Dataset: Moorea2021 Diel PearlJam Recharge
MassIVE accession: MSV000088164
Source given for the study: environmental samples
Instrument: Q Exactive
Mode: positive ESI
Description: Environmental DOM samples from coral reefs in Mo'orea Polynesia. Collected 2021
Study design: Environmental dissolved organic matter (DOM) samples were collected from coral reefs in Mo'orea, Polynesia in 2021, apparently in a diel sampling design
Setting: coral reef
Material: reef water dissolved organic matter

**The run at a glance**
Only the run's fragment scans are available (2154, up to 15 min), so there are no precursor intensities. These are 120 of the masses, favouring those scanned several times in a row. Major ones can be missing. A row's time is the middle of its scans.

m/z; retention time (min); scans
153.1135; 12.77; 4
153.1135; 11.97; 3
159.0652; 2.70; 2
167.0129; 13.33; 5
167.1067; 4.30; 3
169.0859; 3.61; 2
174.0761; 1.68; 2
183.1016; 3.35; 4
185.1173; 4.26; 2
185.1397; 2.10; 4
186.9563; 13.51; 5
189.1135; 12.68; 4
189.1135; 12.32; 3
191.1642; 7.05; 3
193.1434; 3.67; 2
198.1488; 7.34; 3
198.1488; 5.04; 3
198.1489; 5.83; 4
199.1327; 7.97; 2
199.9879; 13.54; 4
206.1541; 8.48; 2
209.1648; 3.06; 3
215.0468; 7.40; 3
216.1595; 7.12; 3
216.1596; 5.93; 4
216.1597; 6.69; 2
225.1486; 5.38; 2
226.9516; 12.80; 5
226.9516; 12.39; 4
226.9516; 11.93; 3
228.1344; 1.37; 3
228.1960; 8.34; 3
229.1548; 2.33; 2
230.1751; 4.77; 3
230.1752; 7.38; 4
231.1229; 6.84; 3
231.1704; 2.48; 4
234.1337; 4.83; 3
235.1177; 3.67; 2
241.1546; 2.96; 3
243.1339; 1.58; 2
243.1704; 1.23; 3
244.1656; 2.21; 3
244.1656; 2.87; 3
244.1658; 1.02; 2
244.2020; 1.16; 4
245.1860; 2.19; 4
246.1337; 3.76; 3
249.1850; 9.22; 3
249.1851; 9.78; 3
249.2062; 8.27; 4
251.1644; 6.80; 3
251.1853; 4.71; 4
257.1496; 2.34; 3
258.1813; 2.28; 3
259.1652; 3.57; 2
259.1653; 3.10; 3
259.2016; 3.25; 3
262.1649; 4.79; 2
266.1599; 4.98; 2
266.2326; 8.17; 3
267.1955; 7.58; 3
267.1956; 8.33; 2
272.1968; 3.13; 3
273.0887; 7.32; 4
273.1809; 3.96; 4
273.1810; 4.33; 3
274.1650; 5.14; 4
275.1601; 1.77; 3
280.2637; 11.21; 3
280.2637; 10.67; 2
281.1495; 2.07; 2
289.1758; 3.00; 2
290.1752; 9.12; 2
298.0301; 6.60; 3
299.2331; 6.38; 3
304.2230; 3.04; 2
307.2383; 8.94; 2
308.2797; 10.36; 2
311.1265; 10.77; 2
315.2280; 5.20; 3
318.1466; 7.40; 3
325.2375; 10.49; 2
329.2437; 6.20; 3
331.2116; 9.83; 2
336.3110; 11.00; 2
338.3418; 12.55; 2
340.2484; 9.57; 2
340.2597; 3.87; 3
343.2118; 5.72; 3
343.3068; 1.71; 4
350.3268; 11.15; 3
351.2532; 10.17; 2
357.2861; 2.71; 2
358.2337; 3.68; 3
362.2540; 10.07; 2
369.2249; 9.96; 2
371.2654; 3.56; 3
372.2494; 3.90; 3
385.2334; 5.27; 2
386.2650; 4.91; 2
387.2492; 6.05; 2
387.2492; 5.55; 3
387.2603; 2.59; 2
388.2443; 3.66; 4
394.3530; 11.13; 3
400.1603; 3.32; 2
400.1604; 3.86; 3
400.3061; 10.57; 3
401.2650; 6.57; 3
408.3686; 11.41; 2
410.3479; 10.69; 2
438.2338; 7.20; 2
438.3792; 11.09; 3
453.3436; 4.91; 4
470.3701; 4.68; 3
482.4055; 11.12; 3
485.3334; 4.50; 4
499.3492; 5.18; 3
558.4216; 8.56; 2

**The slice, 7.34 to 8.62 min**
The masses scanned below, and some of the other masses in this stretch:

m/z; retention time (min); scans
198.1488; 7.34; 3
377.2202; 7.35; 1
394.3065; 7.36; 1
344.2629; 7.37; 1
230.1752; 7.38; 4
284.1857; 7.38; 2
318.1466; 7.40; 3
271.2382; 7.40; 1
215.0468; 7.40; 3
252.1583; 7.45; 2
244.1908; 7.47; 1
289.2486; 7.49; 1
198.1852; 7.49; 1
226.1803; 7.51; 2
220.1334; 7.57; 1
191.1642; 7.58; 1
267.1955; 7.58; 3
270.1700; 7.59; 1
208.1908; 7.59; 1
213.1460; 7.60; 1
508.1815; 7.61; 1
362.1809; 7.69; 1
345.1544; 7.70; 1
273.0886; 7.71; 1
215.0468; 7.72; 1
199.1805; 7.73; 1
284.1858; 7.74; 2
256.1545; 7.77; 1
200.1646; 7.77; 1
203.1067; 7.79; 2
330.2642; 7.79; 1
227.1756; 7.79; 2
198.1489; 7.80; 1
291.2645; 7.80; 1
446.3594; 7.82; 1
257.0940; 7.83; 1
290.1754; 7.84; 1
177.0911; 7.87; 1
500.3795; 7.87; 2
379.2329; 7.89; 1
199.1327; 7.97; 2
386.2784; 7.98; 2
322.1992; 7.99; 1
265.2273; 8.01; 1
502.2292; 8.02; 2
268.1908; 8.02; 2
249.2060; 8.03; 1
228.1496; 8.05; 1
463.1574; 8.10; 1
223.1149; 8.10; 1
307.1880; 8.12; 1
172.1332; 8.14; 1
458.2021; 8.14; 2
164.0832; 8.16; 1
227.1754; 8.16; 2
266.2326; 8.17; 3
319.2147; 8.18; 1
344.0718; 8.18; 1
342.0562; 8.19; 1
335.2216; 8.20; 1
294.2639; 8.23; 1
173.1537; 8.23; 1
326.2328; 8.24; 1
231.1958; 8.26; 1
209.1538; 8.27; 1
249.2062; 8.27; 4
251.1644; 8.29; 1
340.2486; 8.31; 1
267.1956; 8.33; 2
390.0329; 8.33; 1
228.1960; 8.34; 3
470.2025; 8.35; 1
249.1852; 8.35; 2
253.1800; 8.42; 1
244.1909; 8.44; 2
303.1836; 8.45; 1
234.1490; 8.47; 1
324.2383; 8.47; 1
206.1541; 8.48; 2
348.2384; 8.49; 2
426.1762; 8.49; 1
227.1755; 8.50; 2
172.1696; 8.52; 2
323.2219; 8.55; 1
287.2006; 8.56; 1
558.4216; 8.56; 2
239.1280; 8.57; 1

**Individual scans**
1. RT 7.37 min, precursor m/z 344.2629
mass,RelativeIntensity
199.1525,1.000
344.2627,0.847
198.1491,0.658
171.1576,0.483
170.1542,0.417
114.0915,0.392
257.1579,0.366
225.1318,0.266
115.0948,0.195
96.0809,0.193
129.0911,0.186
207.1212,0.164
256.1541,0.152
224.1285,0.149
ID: Small ions: 170.1542 C10H20NO+, 129.0911 C7H13O2+, 114.0915 C6H12NO+, 96.0809 C6H10N+.

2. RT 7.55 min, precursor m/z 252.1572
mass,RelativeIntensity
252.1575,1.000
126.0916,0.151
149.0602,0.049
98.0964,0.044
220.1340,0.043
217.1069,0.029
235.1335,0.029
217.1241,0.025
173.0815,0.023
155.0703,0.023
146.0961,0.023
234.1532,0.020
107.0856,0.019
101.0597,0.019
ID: Composition C12H23NNaO3+; not identified further. Another ion of the same compound would help confirm this.
Fragment ions: 98.0964 C6H12N+; 101.0597 C5H9O2+; 107.0856 C8H11+; 126.0916 C7H12NO+; 146.0961 C10H12N+; 155.0703 C8H11O3+; 252.1575 C12H23NNaO3+ precursor

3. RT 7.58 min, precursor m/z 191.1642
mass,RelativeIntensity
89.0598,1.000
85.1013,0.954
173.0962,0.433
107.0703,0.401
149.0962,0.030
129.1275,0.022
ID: [M+H]+ of C10H22O3; best candidate, uncertain: 2-[2-(Hexyloxy)ethoxy]ethanol, CCCCCCOCCOCCO. Class: Organooxygen compounds.
Chance of each structure for C10H22O3 [M+H]+: 2-[2-(Hexyloxy)ethoxy]ethanol, CCCCCCOCCOCCO (0.52); 2-[2-(4-methylpentoxy)ethoxy]ethanol, CC(C)CCCOCCOCCO (0.03); something else (0.45)
Fragment ions: 85.1013 C6H13+; 89.0598 C4H9O2+; 107.0703 C4H11O3+ (C6H12 lost)

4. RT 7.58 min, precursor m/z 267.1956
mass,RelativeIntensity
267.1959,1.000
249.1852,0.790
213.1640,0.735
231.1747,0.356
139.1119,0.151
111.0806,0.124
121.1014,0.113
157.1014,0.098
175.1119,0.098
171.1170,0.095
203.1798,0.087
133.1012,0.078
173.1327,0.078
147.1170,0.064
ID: Likely formula C16H26O3 ([M+H]+, ion C16H27O3+).
Fragment ions: 111.0806 C7H11O+; 121.1014 C9H13+; 133.1012 C10H13+; 139.1119 C9H15O+; 147.1170 C11H15+; 171.1170 C13H15+; 173.1327 C13H17+; 203.1798 C15H23+ (CH2O2 + H2O lost); 213.1640 C16H21+ (3 H2O lost); 231.1747 C16H23O+ (2 H2O lost); 249.1852 C16H25O2+ (H2O lost); 267.1959 C16H27O3+ precursor

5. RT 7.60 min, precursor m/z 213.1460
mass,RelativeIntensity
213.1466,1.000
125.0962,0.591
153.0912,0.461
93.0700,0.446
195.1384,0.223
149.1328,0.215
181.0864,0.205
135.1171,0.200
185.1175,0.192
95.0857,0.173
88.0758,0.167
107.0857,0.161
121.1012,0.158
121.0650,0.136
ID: Comes out with scan 3, and the two masses fit one molecule, C10H22O3, as [M+H]+ there and [M+Na]+ here. The ion is then C10H22NaO3+.
Fragment ions: 93.0700 C7H9+; 95.0857 C7H11+; 107.0857 C8H11+; 121.1012 C9H13+; 125.0962 C8H13O+; 135.1171 C10H15+; 213.1466 C10H22NaO3+ precursor

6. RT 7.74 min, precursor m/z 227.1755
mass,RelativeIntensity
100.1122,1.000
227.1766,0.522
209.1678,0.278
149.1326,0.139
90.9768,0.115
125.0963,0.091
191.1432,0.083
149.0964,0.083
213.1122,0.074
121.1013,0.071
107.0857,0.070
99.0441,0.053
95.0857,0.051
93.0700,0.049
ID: Composition C12H23N2O2+; not identified further.
Fragment ions: 93.0700 C7H9+; 95.0857 C7H11+; 99.0441 C5H7O2+; 100.1122 C6H14N+; 107.0857 C8H11+; 121.1013 C9H13+; 125.0963 C8H13O+; 149.0964 C10H13O+; 149.1326 C11H17+ (CH6N2O2 lost); 227.1766 C12H23N2O2+ precursor

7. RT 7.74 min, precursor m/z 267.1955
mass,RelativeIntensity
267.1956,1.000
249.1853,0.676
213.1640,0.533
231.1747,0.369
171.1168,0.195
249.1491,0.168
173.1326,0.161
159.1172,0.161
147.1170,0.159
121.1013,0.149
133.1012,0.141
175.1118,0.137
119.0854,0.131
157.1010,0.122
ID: Likely formula C16H26O3 ([M+H]+, ion C16H27O3+).
Fragment ions: 119.0854 C9H11+; 121.1013 C9H13+; 133.1012 C10H13+; 147.1170 C11H15+; 171.1168 C13H15+; 173.1326 C13H17+; 213.1640 C16H21+ (3 H2O lost); 231.1747 C16H23O+ (2 H2O lost); 249.1853 C16H25O2+ (H2O lost); 267.1956 C16H27O3+ precursor

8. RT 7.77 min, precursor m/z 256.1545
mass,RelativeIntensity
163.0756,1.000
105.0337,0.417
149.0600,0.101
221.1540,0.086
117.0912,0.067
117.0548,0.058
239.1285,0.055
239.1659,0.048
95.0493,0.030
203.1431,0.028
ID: Composition C13H22NO4+; not identified further. Class: Benzene and substituted derivatives.
Fragment ions: 105.0337 C7H5O+; 117.0548 C5H9O3+; 117.0912 C6H13O2+; 163.0756 C10H11O2+; 239.1285 C13H19O4+ (NH3 lost)

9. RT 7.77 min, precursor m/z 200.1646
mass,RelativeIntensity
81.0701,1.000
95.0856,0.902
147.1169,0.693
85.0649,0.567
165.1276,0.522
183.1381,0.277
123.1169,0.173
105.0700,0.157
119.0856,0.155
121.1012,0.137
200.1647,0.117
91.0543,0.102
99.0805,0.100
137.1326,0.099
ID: Composition C11H22NO2+; not identified further.
Fragment ions: 81.0701 C6H9+; 85.0649 C5H9O+; 91.0543 C7H7+; 95.0856 C7H11+; 99.0805 C6H11O+; 105.0700 C8H9+; 119.0856 C9H11+; 121.1012 C9H13+; 123.1169 C9H15+ (C2H7NO2 lost); 137.1326 C10H17+ (CH5NO2 lost); 147.1169 C11H15+ (2 H2O + NH3 lost); 165.1276 C11H17O+ (H2O + NH3 lost); 183.1381 C11H19O2+ (NH3 lost); 200.1647 C11H22NO2+ precursor

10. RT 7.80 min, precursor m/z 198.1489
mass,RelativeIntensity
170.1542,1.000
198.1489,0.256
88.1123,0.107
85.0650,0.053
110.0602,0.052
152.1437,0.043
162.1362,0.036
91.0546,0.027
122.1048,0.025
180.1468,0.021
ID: Composition C11H20NO2+; not identified further.
Fragment ions: 85.0650 C5H9O+; 88.1123 C5H14N+; 110.0602 C6H8NO+ (C5H12O lost); 152.1437 C10H18N+ (CH2O2 lost); 170.1542 C10H20NO+ (CO lost); 198.1489 C11H20NO2+ precursor

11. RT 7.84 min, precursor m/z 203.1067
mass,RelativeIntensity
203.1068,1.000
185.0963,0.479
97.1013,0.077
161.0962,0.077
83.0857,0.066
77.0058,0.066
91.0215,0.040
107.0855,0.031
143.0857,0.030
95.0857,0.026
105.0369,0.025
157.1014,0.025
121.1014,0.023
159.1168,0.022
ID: Composition C13H15O2+; not identified further.
Fragment ions: 83.0857 C6H11+; 95.0857 C7H11+; 107.0855 C8H11+ (C5H4O2 lost); 121.1014 C9H13+ (C4H2O2 lost); 143.0857 C11H11+ (C2H4O2 lost); 157.1014 C12H13+ (CH2O2 lost); 159.1168 C12H15+ (CO2 lost); 161.0962 C11H13O+ (C2H2O lost); 185.0963 C13H13O+ (H2O lost); 203.1068 C13H15O2+ precursor

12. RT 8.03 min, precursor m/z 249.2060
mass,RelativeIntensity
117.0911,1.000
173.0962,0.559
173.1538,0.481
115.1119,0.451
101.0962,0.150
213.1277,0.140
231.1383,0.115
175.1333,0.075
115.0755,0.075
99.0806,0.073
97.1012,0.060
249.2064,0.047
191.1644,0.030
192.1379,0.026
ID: Likely formula C13H28O4 ([M+H]+, ion C13H29O4+). Class: Organooxygen compounds.
Fragment ions: 97.1012 C7H13+; 99.0806 C6H11O+; 101.0962 C6H13O+; 115.0755 C6H11O2+; 115.1119 C7H15O+; 117.0911 C6H13O2+; 173.1538 C10H21O2+ (C3H8O2 lost); 175.1333 C9H19O3+ (C4H10O lost); 249.2064 C13H29O4+ precursor

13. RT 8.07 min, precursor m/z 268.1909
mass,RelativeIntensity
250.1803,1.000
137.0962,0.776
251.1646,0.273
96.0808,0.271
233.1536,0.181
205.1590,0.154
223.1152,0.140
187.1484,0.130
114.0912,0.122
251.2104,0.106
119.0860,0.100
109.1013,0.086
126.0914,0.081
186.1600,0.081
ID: Composition C15H26NO3+; not identified further.
Fragment ions: 96.0808 C6H10N+; 109.1013 C8H13+; 114.0912 C6H12NO+; 119.0860 C9H11+; 126.0914 C7H12NO+; 137.0962 C9H13O+; 187.1484 C14H19+; 205.1590 C14H21O+ (CH5NO2 lost); 233.1536 C15H21O2+ (H2O + NH3 lost); 250.1803 C15H24NO2+ (H2O lost); 251.1646 C15H23O3+ (NH3 lost)

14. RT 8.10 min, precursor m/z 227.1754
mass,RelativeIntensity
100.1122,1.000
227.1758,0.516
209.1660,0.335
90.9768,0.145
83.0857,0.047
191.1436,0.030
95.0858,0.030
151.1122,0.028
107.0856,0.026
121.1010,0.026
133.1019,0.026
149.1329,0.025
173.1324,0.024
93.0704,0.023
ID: Composition C12H23N2O2+; not identified further.
Fragment ions: 83.0857 C6H11+; 100.1122 C6H14N+; 209.1660 C12H21N2O+ (H2O lost); 227.1758 C12H23N2O2+ precursor

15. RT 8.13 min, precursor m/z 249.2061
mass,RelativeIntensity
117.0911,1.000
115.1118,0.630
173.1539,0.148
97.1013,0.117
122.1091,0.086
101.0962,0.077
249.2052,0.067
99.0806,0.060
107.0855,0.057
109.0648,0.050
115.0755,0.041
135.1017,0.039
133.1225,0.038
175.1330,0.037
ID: Likely formula C13H28O4 ([M+H]+, ion C13H29O4+).
Fragment ions: 97.1013 C7H13+; 99.0806 C6H11O+; 101.0962 C6H13O+; 107.0855 C8H11+; 109.0648 C7H9O+; 115.0755 C6H11O2+; 115.1118 C7H15O+; 117.0911 C6H13O2+; 173.1539 C10H21O2+ (C3H8O2 lost); 249.2052 C13H29O4+ precursor

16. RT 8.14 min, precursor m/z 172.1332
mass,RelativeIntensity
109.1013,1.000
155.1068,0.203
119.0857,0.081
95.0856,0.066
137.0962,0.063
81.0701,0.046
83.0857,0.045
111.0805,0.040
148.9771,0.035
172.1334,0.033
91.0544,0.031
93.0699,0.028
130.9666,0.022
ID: Composition C9H18NO2+; not identified further.
Fragment ions: 81.0701 C6H9+ (C3H9NO2 lost); 83.0857 C6H11+ (C3H7NO2 lost); 95.0856 C7H11+ (C2H7NO2 lost); 109.1013 C8H13+ (CH5NO2 lost); 119.0857 C9H11+ (2 H2O + NH3 lost); 137.0962 C9H13O+ (H2O + NH3 lost); 155.1068 C9H15O2+ (NH3 lost); 172.1334 C9H18NO2+ precursor

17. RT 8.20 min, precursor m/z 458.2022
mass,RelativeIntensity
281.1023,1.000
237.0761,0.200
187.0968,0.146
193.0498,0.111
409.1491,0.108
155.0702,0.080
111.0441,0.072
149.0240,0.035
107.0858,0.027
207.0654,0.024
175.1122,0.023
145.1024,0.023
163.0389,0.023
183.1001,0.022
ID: Likely formula C21H28O10 ([M+NH4]+, ion C21H32NO10+).
Fragment ions: 111.0441 C6H7O2+; 155.0702 C8H11O3+; 187.0968 C9H15O4+; 193.0498 C10H9O4+; 237.0761 C12H13O5+; 281.1023 C14H17O6+; 409.1491 C20H25O9+

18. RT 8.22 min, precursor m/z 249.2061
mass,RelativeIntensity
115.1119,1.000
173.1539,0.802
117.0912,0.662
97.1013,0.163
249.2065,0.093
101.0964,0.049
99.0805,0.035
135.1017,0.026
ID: Composition C13H29O4+; not identified further. Class: Organooxygen compounds.
Fragment ions: 97.1013 C7H13+; 101.0964 C6H13O+; 115.1119 C7H15O+; 117.0912 C6H13O2+; 173.1539 C10H21O2+ (C3H8O2 lost); 249.2065 C13H29O4+ precursor

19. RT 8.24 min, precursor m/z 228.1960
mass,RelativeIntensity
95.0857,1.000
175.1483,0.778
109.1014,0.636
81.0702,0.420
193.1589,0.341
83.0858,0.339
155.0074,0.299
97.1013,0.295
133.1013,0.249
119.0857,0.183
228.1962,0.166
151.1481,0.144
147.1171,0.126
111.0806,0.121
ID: Composition C13H26NO2+; not identified further. Class: Fatty Acyls.
Fragment ions: 81.0702 C6H9+; 83.0858 C6H11+; 95.0857 C7H11+; 97.1013 C7H13+; 109.1014 C8H13+; 111.0806 C7H11O+; 119.0857 C9H11+; 133.1013 C10H13+; 147.1171 C11H15+; 151.1481 C11H19+ (C2H7NO2 lost); 175.1483 C13H19+ (2 H2O + NH3 lost); 193.1589 C13H21O+ (H2O + NH3 lost); 228.1962 C13H26NO2+ precursor

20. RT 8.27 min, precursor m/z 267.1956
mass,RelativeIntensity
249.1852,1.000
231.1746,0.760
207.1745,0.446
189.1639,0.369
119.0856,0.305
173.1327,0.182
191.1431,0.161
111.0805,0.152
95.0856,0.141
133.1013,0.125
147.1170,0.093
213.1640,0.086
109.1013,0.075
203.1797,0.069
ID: Likely formula C16H26O3 ([M+H]+, ion C16H27O3+).
Fragment ions: 95.0856 C7H11+; 109.1013 C8H13+; 111.0805 C7H11O+; 119.0856 C9H11+; 133.1013 C10H13+; 147.1170 C11H15+; 173.1327 C13H17+; 189.1639 C14H21+ (C2H6O3 lost); 191.1431 C13H19O+ (C3H8O2 lost); 203.1797 C15H23+ (CH2O2 + H2O lost); 207.1745 C14H23O+ (C2H4O2 lost); 213.1640 C16H21+ (3 H2O lost); 231.1746 C16H23O+ (2 H2O lost); 249.1852 C16H25O2+ (H2O lost)

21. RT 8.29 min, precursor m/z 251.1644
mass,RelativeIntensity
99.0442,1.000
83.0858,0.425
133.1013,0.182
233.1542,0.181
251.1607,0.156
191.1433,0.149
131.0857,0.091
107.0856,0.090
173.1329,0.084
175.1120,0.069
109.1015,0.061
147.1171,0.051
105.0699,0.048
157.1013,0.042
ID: Composition C15H23O3+; not identified further.
Fragment ions: 83.0858 C6H11+; 99.0442 C5H7O2+; 105.0699 C8H9+; 107.0856 C8H11+; 109.1015 C8H13+; 131.0857 C10H11+; 133.1013 C10H13+; 147.1171 C11H15+; 157.1013 C12H13+; 173.1329 C13H17+ (C2H6O3 lost); 175.1120 C12H15O+ (C3H8O2 lost); 191.1433 C13H19O+ (C2H4O2 lost); 233.1542 C15H21O2+ (H2O lost)

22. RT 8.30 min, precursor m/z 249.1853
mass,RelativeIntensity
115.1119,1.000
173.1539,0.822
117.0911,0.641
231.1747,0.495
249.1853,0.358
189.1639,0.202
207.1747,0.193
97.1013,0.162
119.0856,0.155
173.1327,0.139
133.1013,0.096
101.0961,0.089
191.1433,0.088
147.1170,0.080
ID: Comes out with scan 20, and together they fit one molecule, C16H26O3, as [M+H]+ there and [M+H-H2O]+ here. The ion is then C16H25O2+.
Fragment ions: 97.1013 C7H13+; 101.0961 C6H13O+; 115.1119 C7H15O+; 117.0911 C6H13O2+; 119.0856 C9H11+; 133.1013 C10H13+; 147.1170 C11H15+; 173.1327 C13H17+ (C3H8O2 lost); 173.1539 C10H21O2+ (C6H4 lost); 189.1639 C14H21+ (C2H4O2 lost); 191.1433 C13H19O+ (C3H6O lost); 207.1747 C14H23O+ (C2H2O lost); 231.1747 C16H23O+ (H2O lost); 249.1853 C16H25O2+ precursor

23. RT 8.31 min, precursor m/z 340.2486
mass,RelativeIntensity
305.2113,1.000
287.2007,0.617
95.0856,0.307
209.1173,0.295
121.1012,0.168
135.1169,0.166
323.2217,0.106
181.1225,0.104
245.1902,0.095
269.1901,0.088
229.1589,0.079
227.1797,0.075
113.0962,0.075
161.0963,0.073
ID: Likely formula C19H30O4 ([M+NH4]+, ion C19H34NO4+).
Fragment ions: 95.0856 C7H11+; 113.0962 C7H13O+; 121.1012 C9H13+; 135.1169 C10H15+; 161.0963 C11H13O+; 181.1225 C11H17O2+; 209.1173 C12H17O3+; 227.1797 C17H23+; 229.1589 C16H21O+; 245.1902 C17H25O+; 269.1901 C19H25O+; 287.2007 C19H27O2+ (2 H2O + NH3 lost); 305.2113 C19H29O3+ (H2O + NH3 lost); 323.2217 C19H31O4+ (NH3 lost)

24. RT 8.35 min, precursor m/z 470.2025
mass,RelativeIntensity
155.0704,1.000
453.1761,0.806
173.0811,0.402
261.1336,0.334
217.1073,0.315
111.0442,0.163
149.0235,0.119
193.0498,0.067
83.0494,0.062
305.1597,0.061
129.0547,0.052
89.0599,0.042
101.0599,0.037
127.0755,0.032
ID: Likely formula C22H28O10 ([M+NH4]+, ion C22H32NO10+).
Chance of each structure for C22H28O10 [M+NH4]+: O=C1CCCCC(=O)OCCOCCOC(=O)c2ccccc2C(=O)OCCOCCO1 (0.43); O=C1CCCCC(=O)OCCOCCOC(=O)c2cccc(c2)C(=O)OCCOCCO1 (0.05); O=C1CCCCC(=O)OCCOC(=O)c2ccccc2C(=O)OCCOCCOCCO1 (in silico) (0.04); something else (0.48)
Fragment ions: 83.0494 C5H7O+; 89.0599 C4H9O2+; 111.0442 C6H7O2+; 129.0547 C6H9O3+; 149.0235 C8H5O3+; 155.0704 C8H11O3+; 173.0811 C8H13O4+; 193.0498 C10H9O4+; 217.1073 C10H17O5+; 261.1336 C12H21O6+; 305.1597 C14H25O7+; 453.1761 C22H29O10+ (NH3 lost)

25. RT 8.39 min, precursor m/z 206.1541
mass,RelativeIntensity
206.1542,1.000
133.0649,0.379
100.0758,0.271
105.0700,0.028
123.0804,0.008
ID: Likely formula C13H19NO ([M+H]+, ion C13H20NO+).
Fragment ions: 100.0758 C5H10NO+; 105.0700 C8H9+; 133.0649 C9H9O+ (C4H11N lost); 206.1542 C13H20NO+ precursor

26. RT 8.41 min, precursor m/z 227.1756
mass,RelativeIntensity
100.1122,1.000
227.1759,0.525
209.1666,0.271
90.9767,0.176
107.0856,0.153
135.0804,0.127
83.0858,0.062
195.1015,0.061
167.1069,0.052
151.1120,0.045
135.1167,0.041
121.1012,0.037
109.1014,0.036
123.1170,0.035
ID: Composition C12H23N2O2+; not identified further.
Fragment ions: 83.0858 C6H11+; 100.1122 C6H14N+; 107.0856 C8H11+; 135.0804 C9H11O+; 135.1167 C10H15+ (C2H8N2O2 lost); 151.1120 C10H15O+ (C2H8N2O lost); 167.1069 C10H15O2+ (C2H8N2 lost); 227.1759 C12H23N2O2+ precursor

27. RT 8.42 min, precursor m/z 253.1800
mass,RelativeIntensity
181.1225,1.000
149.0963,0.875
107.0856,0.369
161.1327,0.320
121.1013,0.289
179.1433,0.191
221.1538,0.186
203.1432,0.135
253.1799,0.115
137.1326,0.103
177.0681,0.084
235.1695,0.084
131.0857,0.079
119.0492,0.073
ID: Likely formula C15H24O3 ([M+H]+, ion C15H25O3+).
Fragment ions: 107.0856 C8H11+; 119.0492 C8H7O+; 121.1013 C9H13+; 131.0857 C10H11+; 137.1326 C10H17+; 149.0963 C10H13O+; 161.1327 C12H17+ (C3H8O3 lost); 179.1433 C12H19O+ (C3H6O2 lost); 181.1225 C11H17O2+ (C4H8O lost); 203.1432 C14H19O+; 221.1538 C14H21O2+ (CH4O lost); 235.1695 C15H23O2+ (H2O lost); 253.1799 C15H25O3+ precursor

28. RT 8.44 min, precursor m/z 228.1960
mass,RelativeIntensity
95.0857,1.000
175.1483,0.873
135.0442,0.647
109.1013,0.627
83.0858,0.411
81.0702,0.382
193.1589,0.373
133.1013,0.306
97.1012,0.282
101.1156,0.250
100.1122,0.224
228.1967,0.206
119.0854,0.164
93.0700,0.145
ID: Likely formula C13H25NO2 ([M+H]+, ion C13H26NO2+). Class: Fatty Acyls.
Chance of each structure for C13H25NO2 [M+H]+: 13-aminotridec-8-enoic acid, NCCCCC=CCCCCCCC(=O)O (0.38); something else (0.62)
Fragment ions: 81.0702 C6H9+; 83.0858 C6H11+; 93.0700 C7H9+; 95.0857 C7H11+; 97.1012 C7H13+; 100.1122 C6H14N+; 109.1013 C8H13+; 119.0854 C9H11+; 133.1013 C10H13+; 175.1483 C13H19+ (2 H2O + NH3 lost); 193.1589 C13H21O+ (H2O + NH3 lost); 228.1967 C13H26NO2+ precursor

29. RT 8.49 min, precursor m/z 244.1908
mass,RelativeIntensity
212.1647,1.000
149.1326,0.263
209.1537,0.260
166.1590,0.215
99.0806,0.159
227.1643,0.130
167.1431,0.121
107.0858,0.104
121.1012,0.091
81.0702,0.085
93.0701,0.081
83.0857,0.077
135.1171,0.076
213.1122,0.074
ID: Composition C13H26NO3+; not identified further.
Fragment ions: 81.0702 C6H9+; 83.0857 C6H11+; 93.0701 C7H9+; 99.0806 C6H11O+; 107.0858 C8H11+; 121.1012 C9H13+; 135.1171 C10H15+; 149.1326 C11H17+; 166.1590 C11H20N+ (C2H6O3 lost); 167.1431 C11H19O+ (C2H7NO2 lost); 209.1537 C13H21O2+ (H2O + NH3 lost); 212.1647 C12H22NO2+ (CH4O lost); 227.1643 C13H23O3+ (NH3 lost)

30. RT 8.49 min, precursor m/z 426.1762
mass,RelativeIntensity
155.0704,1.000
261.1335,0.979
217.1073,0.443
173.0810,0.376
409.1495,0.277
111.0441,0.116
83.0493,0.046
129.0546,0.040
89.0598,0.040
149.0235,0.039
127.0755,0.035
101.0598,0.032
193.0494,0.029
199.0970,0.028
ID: Likely formula C20H24O9 ([M+NH4]+, ion C20H28NO9+). Class: Carboxylic acids and derivatives.
Chance of each structure for C20H24O9 [M+NH4]+: O=C1CCCCC(=O)OCCOC(=O)c2ccccc2C(=O)OCCOCCO1 (0.42); O=C1CCCCC(=O)OCCOC(=O)c2cccc(c2)C(=O)OCCOCCO1 (0.12); something else (0.46)
Fragment ions: 83.0493 C5H7O+; 111.0441 C6H7O2+; 129.0546 C6H9O3+; 155.0704 C8H11O3+; 173.0810 C8H13O4+; 217.1073 C10H17O5+; 261.1335 C12H21O6+; 409.1495 C20H25O9+ (NH3 lost)

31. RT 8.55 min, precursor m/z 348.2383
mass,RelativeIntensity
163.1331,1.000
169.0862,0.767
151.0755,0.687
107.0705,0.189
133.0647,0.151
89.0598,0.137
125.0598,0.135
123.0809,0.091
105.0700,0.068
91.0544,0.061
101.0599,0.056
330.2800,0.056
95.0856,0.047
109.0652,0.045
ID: Likely formula C17H30O6 ([M+NH4]+, ion C17H34NO6+).
Fragment ions: 89.0598 C4H9O2+; 91.0544 C7H7+; 95.0856 C7H11+; 101.0599 C5H9O2+; 105.0700 C8H9+; 107.0705 C4H11O3+; 109.0652 C7H9O+; 123.0809 C8H11O+; 125.0598 C7H9O2+; 133.0647 C9H9O+; 151.0755 C9H11O2+; 163.1331 C8H19O3+; 169.0862 C9H13O3+

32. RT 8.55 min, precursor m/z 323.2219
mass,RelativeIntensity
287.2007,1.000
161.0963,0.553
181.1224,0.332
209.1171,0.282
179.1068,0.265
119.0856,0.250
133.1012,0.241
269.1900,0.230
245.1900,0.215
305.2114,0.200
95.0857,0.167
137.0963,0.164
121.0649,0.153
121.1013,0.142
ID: Likely formula C19H30O4 ([M+H]+, ion C19H31O4+).
Fragment ions: 95.0857 C7H11+; 119.0856 C9H11+; 121.0649 C8H9O+; 121.1013 C9H13+; 133.1012 C10H13+; 137.0963 C9H13O+; 161.0963 C11H13O+; 179.1068 C11H15O2+; 181.1224 C11H17O2+; 209.1171 C12H17O3+; 245.1900 C17H25O+ (C2H6O3 lost); 269.1900 C19H25O+ (3 H2O lost); 287.2007 C19H27O2+ (2 H2O lost); 305.2114 C19H29O3+ (H2O lost)

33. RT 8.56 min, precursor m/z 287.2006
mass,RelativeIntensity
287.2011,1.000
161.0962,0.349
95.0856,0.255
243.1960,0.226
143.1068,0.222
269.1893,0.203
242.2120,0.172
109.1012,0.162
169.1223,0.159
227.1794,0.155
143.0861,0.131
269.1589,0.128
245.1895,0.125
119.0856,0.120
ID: Appears at about the same time as scan 32, and the two masses fit one molecule, C19H30O4, as [M+H]+ there and [M+H-2H2O]+ here. So this ion is probably C19H27O2+.
Fragment ions: 95.0856 C7H11+; 109.1012 C8H13+; 119.0856 C9H11+; 143.0861 C11H11+; 143.1068 C8H15O2+; 161.0962 C11H13O+; 169.1223 C10H17O2+; 227.1794 C17H23+ (C2H4O2 lost); 245.1895 C17H25O+ (C2H2O lost); 269.1893 C19H25O+ (H2O lost); 287.2011 C19H27O2+ precursor

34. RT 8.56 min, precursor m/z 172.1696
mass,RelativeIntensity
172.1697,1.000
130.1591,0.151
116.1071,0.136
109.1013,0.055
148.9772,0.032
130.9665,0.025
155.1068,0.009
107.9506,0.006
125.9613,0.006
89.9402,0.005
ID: Likely formula C10H21NO ([M+H]+, ion C10H22NO+).
Chance of each structure for C10H21NO [M+H]+: N,N-Dibutylacetamide, CCCCN(CCCC)C(C)=O (0.12); something else (0.88)
Fragment ions: 109.1013 C8H13+; 116.1071 C6H14NO+ (C4H8 lost); 130.1591 C8H20N+ (C2H2O lost); 172.1697 C10H22NO+ precursor

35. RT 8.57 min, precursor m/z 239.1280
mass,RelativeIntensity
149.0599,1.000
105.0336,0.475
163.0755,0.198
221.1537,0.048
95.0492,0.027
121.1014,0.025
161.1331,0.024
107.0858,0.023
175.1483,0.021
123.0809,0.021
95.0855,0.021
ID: Likely formula C13H18O4 ([M+H]+, ion C13H19O4+). Class: Benzene and substituted derivatives.
Fragment ions: 105.0336 C7H5O+; 149.0599 C9H9O2+ (C4H10O2 lost); 163.0755 C10H11O2+ (C3H8O2 lost)

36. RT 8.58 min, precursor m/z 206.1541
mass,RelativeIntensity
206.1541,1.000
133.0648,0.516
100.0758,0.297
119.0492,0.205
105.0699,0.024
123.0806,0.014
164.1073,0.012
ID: Likely formula C13H19NO ([M+H]+, ion C13H20NO+). Class: Benzene and substituted derivatives.
Fragment ions: 100.0758 C5H10NO+; 105.0699 C8H9+; 119.0492 C8H7O+ (C5H13N lost); 133.0648 C9H9O+ (C4H11N lost); 206.1541 C13H20NO+ precursor

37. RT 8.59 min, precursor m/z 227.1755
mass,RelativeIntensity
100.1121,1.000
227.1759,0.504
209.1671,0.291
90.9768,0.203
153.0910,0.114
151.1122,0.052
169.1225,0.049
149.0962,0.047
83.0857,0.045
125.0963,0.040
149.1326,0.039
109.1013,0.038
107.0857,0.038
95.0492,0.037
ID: Composition C12H23N2O2+; not identified further.
Fragment ions: 83.0857 C6H11+; 100.1121 C6H14N+; 125.0963 C8H13O+; 149.0962 C10H13O+; 151.1122 C10H15O+ (C2H8N2O lost); 153.0910 C9H13O2+ (C3H10N2 lost); 169.1225 C10H17O2+ (C2H6N2 lost); 227.1759 C12H23N2O2+ precursor

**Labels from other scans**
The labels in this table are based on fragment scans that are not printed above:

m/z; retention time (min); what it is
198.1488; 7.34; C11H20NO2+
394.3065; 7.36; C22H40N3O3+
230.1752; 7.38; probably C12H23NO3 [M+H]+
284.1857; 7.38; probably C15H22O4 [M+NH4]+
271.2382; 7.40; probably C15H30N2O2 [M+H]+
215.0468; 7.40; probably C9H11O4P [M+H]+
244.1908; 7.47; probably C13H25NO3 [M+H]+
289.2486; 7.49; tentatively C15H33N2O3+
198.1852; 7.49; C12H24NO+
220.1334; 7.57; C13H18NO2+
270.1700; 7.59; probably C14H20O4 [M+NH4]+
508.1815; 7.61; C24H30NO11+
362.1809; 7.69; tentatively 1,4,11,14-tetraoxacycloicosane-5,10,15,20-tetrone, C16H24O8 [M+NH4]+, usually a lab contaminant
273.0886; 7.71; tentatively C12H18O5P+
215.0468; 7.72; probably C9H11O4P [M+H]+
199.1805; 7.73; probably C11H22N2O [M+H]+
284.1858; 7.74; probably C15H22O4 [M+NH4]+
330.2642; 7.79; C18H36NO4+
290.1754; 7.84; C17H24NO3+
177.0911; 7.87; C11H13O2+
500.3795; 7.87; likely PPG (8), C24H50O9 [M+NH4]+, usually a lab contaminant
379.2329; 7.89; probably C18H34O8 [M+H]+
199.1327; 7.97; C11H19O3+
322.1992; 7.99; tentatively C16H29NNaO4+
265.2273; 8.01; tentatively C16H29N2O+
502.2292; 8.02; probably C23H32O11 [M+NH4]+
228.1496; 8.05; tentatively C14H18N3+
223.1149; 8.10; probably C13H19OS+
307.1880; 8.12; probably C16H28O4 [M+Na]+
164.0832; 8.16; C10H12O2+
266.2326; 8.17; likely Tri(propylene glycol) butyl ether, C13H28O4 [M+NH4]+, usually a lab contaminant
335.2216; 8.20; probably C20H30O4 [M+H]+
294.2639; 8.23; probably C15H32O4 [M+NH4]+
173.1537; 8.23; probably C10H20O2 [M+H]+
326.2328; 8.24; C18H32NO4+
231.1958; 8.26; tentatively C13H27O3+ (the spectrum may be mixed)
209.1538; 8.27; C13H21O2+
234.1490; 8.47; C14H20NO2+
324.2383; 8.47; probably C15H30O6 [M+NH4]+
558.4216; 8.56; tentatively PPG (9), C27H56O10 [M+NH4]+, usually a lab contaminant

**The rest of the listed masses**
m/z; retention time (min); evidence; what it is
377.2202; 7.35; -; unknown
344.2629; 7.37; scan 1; unknown
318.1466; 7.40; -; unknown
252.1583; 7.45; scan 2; probably C12H23NNaO3+
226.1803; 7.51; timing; probably [M+H-H2O]+ of the molecule that gives 244.1908 (C13H25NO3)
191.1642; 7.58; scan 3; tentatively 2-[2-(Hexyloxy)ethoxy]ethanol, C10H22O3 [M+H]+, usually a lab contaminant
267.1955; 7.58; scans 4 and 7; probably C16H26O3 [M+H]+
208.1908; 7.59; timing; probably [M+NH4]+ of the molecule that gives 191.1642 (tentatively 2-[2-(Hexyloxy)ethoxy]ethanol), usually a lab contaminant
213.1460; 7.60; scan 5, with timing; probably [M+Na]+ of the molecule that gives 191.1642 (tentatively 2-[2-(Hexyloxy)ethoxy]ethanol), usually a lab contaminant
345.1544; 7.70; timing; probably [M+H]+ of the molecule that gives 362.1809 (C16H24O8), usually a lab contaminant
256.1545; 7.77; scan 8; C13H22NO4+
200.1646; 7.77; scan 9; C11H22NO2+
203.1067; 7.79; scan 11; C13H15O2+
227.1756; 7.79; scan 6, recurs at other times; C12H23N2O2+ (perhaps background, or a peak's tail)
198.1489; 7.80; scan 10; C11H20NO2+
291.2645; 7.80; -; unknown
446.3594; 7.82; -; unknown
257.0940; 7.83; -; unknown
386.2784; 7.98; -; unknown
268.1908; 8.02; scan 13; C15H26NO3+
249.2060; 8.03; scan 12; probably C13H28O4 [M+H]+
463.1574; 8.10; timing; probably [M+Na]+ of the molecule that gives 458.2021 (C21H28O10)
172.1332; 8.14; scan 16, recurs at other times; C9H18NO2+ (perhaps background, or a peak's tail)
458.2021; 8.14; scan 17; probably C21H28O10 [M+NH4]+
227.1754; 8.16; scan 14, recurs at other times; C12H23N2O2+ (perhaps background, or a peak's tail)
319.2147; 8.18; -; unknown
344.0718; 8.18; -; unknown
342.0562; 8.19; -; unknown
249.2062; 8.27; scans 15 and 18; probably C13H28O4 [M+H]+
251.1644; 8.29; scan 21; C15H23O3+
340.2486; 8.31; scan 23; probably C19H30O4 [M+NH4]+
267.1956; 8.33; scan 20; probably C16H26O3 [M+H]+
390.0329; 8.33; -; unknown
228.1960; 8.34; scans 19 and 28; probably C13H25NO2 [M+H]+
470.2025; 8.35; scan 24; probably C22H28O10 [M+NH4]+
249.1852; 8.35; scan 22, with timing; probably [M+H-H2O]+ of the molecule that gives 267.1956 (C16H26O3)
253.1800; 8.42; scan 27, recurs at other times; probably C15H24O3 [M+H]+ (perhaps background, or a peak's tail)
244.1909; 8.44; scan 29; C13H26NO3+
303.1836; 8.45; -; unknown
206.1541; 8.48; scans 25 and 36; probably C13H19NO [M+H]+
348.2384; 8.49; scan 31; probably C17H30O6 [M+NH4]+
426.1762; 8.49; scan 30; probably C20H24O9 [M+NH4]+
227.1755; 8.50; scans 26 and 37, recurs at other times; C12H23N2O2+ (perhaps background, or a peak's tail)
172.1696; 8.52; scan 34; probably C10H21NO [M+H]+
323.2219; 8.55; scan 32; probably C19H30O4 [M+H]+
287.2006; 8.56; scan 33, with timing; probably [M+H-2H2O]+ of the molecule that gives 323.2219 (C19H30O4)
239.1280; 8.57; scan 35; probably C13H18O4 [M+H]+

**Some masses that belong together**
- At 7.47 min, 2 masses probably come from one molecule, C13H25NO3: 244.1908 [M+H]+ and 226.1803 [M+H-H2O]+.
- At 7.58 min, 3 masses probably come from one molecule, tentatively 2-[2-(Hexyloxy)ethoxy]ethanol (C10H22O3), usually a lab contaminant: 191.1642 [M+H]+, 213.1460 [M+Na]+ and 208.1908 [M+NH4]+.
- At 7.69 min, 2 masses probably come from one molecule, tentatively 1,4,11,14-tetraoxacycloicosane-5,10,15,20-tetrone (C16H24O8), usually a lab contaminant: 362.1809 [M+NH4]+ and 345.1544 [M+H]+.
- At 8.14 min, 2 masses probably come from one molecule, C21H28O10: 458.2021 [M+NH4]+ and 463.1574 [M+Na]+.
- At 8.33 min, 2 masses probably come from one molecule, C16H26O3: 267.1956 [M+H]+ and 249.1852 [M+H-H2O]+.
- At 8.55 min, 2 masses probably come from one molecule, C19H30O4: 323.2219 [M+H]+ and 287.2006 [M+H-2H2O]+.